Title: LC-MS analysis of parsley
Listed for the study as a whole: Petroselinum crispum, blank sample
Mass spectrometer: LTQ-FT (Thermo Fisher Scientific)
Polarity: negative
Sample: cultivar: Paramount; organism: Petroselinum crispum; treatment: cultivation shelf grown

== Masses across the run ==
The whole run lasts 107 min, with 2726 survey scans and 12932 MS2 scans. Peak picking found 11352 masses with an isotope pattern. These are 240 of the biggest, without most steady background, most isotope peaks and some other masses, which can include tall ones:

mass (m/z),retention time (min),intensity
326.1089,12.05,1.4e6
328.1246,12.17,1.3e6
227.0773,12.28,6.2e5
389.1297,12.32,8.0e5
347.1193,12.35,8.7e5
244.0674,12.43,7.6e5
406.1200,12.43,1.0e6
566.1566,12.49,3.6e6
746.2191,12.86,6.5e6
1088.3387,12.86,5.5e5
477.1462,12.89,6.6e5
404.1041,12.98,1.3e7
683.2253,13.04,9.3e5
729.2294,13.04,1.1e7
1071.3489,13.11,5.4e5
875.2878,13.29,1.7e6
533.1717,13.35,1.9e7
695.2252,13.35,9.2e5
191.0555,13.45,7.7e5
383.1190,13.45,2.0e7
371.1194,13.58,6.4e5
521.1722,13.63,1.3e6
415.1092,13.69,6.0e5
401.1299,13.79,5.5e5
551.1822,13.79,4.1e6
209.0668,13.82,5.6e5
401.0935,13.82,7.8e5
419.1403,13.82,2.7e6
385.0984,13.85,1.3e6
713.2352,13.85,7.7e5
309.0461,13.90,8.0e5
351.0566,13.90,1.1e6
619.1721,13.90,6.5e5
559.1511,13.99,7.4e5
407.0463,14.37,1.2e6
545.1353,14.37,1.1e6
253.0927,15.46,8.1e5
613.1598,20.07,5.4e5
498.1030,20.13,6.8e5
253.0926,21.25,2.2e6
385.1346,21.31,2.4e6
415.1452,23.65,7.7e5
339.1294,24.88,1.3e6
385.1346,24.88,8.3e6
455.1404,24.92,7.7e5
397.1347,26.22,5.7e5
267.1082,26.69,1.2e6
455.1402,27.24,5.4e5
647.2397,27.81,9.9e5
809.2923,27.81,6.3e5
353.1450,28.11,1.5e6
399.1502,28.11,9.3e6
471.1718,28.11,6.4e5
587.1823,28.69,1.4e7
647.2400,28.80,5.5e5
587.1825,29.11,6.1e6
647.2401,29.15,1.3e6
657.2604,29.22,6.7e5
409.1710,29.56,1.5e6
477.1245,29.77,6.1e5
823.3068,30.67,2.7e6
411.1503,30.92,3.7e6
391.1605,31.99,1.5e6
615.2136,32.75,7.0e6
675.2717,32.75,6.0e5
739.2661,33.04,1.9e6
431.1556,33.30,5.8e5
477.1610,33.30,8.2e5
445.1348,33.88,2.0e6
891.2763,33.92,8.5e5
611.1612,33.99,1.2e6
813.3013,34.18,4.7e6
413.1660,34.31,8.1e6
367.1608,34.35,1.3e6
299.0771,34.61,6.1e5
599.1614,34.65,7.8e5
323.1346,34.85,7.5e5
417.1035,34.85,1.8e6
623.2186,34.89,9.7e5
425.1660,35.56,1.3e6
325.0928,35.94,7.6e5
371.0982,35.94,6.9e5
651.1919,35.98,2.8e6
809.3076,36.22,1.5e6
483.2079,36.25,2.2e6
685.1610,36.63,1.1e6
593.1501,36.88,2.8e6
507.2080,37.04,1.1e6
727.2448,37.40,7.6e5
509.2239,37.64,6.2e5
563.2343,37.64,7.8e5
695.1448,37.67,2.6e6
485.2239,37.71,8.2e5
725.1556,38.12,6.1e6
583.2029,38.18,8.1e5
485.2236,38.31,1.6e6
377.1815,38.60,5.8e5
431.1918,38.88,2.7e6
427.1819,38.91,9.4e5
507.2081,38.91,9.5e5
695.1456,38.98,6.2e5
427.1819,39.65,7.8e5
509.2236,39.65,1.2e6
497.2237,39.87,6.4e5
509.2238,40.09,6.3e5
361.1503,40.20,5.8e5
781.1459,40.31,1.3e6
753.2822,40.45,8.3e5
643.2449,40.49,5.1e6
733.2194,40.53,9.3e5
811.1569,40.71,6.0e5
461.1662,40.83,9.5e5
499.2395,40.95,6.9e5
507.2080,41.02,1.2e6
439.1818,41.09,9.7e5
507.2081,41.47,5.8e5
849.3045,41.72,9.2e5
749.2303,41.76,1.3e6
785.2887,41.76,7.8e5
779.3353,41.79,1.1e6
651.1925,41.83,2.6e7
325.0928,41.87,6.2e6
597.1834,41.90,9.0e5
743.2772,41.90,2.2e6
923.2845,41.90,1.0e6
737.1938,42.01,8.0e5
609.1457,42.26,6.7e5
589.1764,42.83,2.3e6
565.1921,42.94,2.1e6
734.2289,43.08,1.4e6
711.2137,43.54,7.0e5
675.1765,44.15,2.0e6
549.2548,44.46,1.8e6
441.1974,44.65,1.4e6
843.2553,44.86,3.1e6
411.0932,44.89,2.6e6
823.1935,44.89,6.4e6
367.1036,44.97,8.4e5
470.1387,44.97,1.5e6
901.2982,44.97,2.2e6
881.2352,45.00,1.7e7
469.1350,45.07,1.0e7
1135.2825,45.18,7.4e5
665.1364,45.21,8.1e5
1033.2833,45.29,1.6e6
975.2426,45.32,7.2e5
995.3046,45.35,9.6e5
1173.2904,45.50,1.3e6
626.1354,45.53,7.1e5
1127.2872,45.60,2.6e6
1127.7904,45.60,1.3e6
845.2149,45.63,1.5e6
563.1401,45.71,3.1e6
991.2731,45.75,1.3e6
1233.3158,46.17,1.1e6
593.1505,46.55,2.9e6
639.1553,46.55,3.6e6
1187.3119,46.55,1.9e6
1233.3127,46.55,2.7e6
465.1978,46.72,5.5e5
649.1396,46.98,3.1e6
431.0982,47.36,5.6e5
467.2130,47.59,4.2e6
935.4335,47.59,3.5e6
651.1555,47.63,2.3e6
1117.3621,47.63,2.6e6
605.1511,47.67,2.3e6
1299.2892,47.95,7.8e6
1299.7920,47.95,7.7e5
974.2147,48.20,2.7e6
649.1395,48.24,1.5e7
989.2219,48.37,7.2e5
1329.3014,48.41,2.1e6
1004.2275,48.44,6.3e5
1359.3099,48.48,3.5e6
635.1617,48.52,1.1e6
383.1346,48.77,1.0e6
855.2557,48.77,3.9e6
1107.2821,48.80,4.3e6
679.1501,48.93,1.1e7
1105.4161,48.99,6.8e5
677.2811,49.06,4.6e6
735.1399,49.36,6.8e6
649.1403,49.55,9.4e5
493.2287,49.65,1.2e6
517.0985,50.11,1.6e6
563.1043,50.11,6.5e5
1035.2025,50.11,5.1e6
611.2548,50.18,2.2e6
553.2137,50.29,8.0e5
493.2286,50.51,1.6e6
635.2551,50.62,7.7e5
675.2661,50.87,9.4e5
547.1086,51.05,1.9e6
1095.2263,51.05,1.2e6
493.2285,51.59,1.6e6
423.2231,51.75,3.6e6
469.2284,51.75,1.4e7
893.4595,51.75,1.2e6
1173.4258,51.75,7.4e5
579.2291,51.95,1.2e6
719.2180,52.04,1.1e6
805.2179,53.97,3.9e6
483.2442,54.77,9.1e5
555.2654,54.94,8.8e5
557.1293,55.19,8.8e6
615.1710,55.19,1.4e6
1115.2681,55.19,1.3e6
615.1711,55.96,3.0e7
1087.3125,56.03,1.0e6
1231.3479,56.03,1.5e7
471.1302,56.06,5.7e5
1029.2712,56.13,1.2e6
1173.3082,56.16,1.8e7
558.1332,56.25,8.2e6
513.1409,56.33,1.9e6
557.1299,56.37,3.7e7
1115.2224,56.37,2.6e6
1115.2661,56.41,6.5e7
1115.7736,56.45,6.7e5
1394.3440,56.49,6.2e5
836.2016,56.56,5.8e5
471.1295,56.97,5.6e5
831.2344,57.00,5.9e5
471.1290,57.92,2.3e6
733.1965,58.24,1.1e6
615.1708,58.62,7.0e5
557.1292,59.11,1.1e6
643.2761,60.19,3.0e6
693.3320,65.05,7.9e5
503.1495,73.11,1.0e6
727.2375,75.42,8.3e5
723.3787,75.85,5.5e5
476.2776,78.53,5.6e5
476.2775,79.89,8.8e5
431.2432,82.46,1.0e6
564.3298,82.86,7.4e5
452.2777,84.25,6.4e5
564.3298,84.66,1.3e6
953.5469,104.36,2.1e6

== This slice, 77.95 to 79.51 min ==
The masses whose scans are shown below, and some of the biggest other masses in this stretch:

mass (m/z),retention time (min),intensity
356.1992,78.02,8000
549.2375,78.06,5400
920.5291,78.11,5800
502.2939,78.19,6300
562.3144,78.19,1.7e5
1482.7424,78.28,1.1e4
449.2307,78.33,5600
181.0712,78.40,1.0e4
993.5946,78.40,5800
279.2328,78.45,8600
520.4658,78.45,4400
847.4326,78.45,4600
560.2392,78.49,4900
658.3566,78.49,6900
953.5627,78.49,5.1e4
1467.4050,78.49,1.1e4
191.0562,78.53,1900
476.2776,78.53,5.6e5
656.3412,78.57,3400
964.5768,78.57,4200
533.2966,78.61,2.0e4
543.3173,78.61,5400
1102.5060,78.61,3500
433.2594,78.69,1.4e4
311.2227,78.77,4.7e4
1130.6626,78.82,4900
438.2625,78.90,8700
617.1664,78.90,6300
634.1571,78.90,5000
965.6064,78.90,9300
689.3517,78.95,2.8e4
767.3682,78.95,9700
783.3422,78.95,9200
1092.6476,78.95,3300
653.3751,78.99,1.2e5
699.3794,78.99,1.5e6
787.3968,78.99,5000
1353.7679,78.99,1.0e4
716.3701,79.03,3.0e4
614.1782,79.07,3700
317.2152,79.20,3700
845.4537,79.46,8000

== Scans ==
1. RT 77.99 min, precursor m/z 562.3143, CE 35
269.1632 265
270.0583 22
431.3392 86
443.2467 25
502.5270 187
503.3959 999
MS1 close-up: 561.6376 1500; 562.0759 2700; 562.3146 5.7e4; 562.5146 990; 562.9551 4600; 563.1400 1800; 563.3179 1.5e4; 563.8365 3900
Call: Tentative composition C27H49NO9P-. Much of the strong signal is not assigned to this ion.

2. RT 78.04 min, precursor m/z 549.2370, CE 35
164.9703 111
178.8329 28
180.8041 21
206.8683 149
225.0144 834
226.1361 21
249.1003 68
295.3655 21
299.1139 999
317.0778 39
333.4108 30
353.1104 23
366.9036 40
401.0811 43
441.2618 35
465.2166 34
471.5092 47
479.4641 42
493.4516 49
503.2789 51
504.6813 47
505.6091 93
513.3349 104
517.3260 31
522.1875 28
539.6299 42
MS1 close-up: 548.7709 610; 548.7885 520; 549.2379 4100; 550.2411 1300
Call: Candidate ion formulas, none certain: C27H38N2O8P- 0.10.

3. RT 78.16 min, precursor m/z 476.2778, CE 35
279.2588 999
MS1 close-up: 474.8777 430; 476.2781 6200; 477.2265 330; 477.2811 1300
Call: Composition C23H43NO7P-; not identified further. This scan alone may not settle the call.

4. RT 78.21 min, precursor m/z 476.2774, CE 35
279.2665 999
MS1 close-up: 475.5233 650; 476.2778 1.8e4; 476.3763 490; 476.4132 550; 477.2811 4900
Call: Composition C23H43NO7P-; not identified further. This scan alone may not settle the call.

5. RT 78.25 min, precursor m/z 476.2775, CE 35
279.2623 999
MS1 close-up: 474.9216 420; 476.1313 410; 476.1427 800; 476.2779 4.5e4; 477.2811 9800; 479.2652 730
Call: Tentative composition C23H43NO7P-. This scan alone may not settle the call.

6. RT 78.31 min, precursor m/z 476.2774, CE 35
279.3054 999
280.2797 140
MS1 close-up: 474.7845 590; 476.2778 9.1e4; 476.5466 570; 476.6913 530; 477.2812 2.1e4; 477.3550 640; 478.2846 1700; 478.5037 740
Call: Ion C23H43NO7P-, likely [M-H]- of C23H44NO7P; structure open. Likely class: Glycerophospholipids. This scan alone may not settle the call.
Assigned peaks: 279.3054 C20H39-

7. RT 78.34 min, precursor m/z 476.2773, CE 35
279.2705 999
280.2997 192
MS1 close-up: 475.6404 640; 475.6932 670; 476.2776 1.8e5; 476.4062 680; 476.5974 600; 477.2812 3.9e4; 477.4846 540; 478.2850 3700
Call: Ion C23H43NO7P-, likely [M-H]- of C23H44NO7P; structure open. Likely class: Glycerophospholipids. This scan alone may not settle the call.
Assigned peaks: 279.2705 C19H35O-

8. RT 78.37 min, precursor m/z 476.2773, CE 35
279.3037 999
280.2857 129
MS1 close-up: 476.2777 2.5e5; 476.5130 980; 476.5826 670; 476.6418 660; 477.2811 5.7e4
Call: Composition C23H43NO7P-; not identified further. This scan alone may not settle the call.

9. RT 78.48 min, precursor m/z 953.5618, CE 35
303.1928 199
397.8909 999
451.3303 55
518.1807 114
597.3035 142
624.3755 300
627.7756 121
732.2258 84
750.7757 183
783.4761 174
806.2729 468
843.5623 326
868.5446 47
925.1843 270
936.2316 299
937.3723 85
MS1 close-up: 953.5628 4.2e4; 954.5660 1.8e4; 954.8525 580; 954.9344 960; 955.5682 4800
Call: Tentative composition C46H87N2O14P2-. Another ion of the same compound would help confirm this. Much of the strong signal is not assigned to this ion.

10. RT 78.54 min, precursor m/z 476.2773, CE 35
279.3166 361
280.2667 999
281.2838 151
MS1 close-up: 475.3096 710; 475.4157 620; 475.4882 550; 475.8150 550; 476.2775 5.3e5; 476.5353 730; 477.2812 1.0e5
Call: Composition C23H43NO7P-; not identified further. This scan alone may not settle the call.

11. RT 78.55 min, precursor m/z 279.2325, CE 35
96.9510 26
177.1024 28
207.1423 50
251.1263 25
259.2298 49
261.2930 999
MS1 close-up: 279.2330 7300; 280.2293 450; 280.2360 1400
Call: Tentative composition C18H31O2-. Much of the strong signal is not assigned to this ion.

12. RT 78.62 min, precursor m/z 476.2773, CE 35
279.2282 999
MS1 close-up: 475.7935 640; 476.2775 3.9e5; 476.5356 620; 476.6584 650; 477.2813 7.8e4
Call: Tentative composition C23H43NO7P-. This scan alone may not settle the call.

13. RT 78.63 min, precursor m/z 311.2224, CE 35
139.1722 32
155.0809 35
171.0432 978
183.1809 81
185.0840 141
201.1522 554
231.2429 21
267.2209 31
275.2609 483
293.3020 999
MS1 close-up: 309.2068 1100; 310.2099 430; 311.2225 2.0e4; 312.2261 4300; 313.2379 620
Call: Tentative composition C18H31O4-. Much of the strong signal is not assigned to this ion.

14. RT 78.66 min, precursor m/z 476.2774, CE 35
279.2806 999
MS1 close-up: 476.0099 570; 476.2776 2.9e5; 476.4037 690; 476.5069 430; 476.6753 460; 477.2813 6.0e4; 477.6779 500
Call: Tentative composition C23H43NO7P-. This scan alone may not settle the call.

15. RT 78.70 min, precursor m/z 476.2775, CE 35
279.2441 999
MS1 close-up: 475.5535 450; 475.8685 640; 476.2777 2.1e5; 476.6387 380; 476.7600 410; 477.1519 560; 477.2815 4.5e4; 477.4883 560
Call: Tentative composition C23H43NO7P-. This scan alone may not settle the call.

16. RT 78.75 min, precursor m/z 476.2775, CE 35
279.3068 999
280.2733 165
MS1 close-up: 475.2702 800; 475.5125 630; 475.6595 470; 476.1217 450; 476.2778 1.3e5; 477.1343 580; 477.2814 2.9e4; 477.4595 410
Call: Tentatively the lipid LPE 18:2 (C23H44NO7P, [M-H]-). This scan alone may not settle the call.
Assigned peaks: 279.3068 C20H39-

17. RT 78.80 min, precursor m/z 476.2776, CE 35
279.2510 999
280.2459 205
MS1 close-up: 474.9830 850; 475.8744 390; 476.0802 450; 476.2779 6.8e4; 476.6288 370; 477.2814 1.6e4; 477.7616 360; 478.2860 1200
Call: Tentative composition C23H43NO7P-. This scan alone may not settle the call.

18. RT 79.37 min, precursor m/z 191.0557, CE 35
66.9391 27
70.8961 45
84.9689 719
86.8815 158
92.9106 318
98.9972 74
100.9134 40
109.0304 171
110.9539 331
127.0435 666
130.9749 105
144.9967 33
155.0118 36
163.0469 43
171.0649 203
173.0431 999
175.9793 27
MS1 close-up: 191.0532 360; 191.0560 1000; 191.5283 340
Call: Tentative composition C7H11O6-. Much of the strong signal is not assigned to this ion.

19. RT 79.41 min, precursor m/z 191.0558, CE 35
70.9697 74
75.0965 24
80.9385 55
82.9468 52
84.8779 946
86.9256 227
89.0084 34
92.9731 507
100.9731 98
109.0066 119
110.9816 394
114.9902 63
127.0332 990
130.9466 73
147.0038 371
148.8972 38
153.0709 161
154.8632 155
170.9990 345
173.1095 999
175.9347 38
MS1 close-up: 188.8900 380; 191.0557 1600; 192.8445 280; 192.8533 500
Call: Tentative composition C7H11O6-. Much of the strong signal is not assigned to this ion.

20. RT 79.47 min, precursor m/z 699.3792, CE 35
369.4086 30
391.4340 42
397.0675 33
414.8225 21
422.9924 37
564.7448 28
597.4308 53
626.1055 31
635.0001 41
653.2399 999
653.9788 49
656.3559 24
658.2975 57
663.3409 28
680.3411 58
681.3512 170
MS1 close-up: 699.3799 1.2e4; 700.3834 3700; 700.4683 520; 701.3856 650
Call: Tentative composition C32H59O16-. Another ion of the same compound would help confirm this. Much of the strong signal is not assigned to this ion.

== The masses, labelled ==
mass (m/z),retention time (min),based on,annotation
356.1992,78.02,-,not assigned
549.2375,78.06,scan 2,not assigned
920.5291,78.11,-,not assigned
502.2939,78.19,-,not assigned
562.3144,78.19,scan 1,tentatively C27H49NO9P- (the spectrum may be mixed)
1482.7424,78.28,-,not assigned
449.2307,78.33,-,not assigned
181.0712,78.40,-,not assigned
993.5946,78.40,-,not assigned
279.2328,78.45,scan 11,tentatively C18H31O2- (the spectrum may be mixed)
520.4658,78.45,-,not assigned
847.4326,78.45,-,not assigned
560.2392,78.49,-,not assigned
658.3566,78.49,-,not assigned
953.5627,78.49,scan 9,tentatively C46H87N2O14P2- (the spectrum may be mixed)
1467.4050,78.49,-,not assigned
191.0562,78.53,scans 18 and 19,tentatively C7H11O6- (the spectrum may be mixed)
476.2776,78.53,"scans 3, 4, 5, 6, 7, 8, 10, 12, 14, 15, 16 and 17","tentatively LPE 18:2, C23H44NO7P [M-H]-"
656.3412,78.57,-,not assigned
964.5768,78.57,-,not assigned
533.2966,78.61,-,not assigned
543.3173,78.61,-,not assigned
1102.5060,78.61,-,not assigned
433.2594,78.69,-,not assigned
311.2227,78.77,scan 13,tentatively C18H31O4- (the spectrum may be mixed)
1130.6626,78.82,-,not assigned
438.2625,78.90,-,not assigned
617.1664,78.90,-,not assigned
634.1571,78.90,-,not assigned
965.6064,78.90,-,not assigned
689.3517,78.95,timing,probably [M+Cl]- of the molecule that gives 699.3794 (tentatively C31H58O14)
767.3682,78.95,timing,probably [M+HCOO+HCOONa]- of the molecule that gives 699.3794 (tentatively C31H58O14)
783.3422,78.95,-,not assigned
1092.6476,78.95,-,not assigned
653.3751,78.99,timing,probably [M-H]- of the molecule that gives 699.3794 (tentatively C31H58O14)
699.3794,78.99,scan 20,"tentatively C32H59O16- (the spectrum may be mixed), which with 653.3751, 689.3517, 716.3701 and 767.3682 fits [M+HCOO]- of C31H58O14"
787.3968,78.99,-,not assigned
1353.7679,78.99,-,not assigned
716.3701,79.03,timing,probably [M+NO3]- of the molecule that gives 699.3794 (tentatively C31H58O14)
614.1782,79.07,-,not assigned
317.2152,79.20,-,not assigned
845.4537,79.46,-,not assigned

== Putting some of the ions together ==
- At 78.99 min, 5 masses probably come from one molecule, C31H58O14: 699.3794 [M+HCOO]-, 653.3751 [M-H]-, 689.3517 [M+Cl]-, 716.3701 [M+NO3]- and 767.3682 [M+HCOO+HCOONa]-.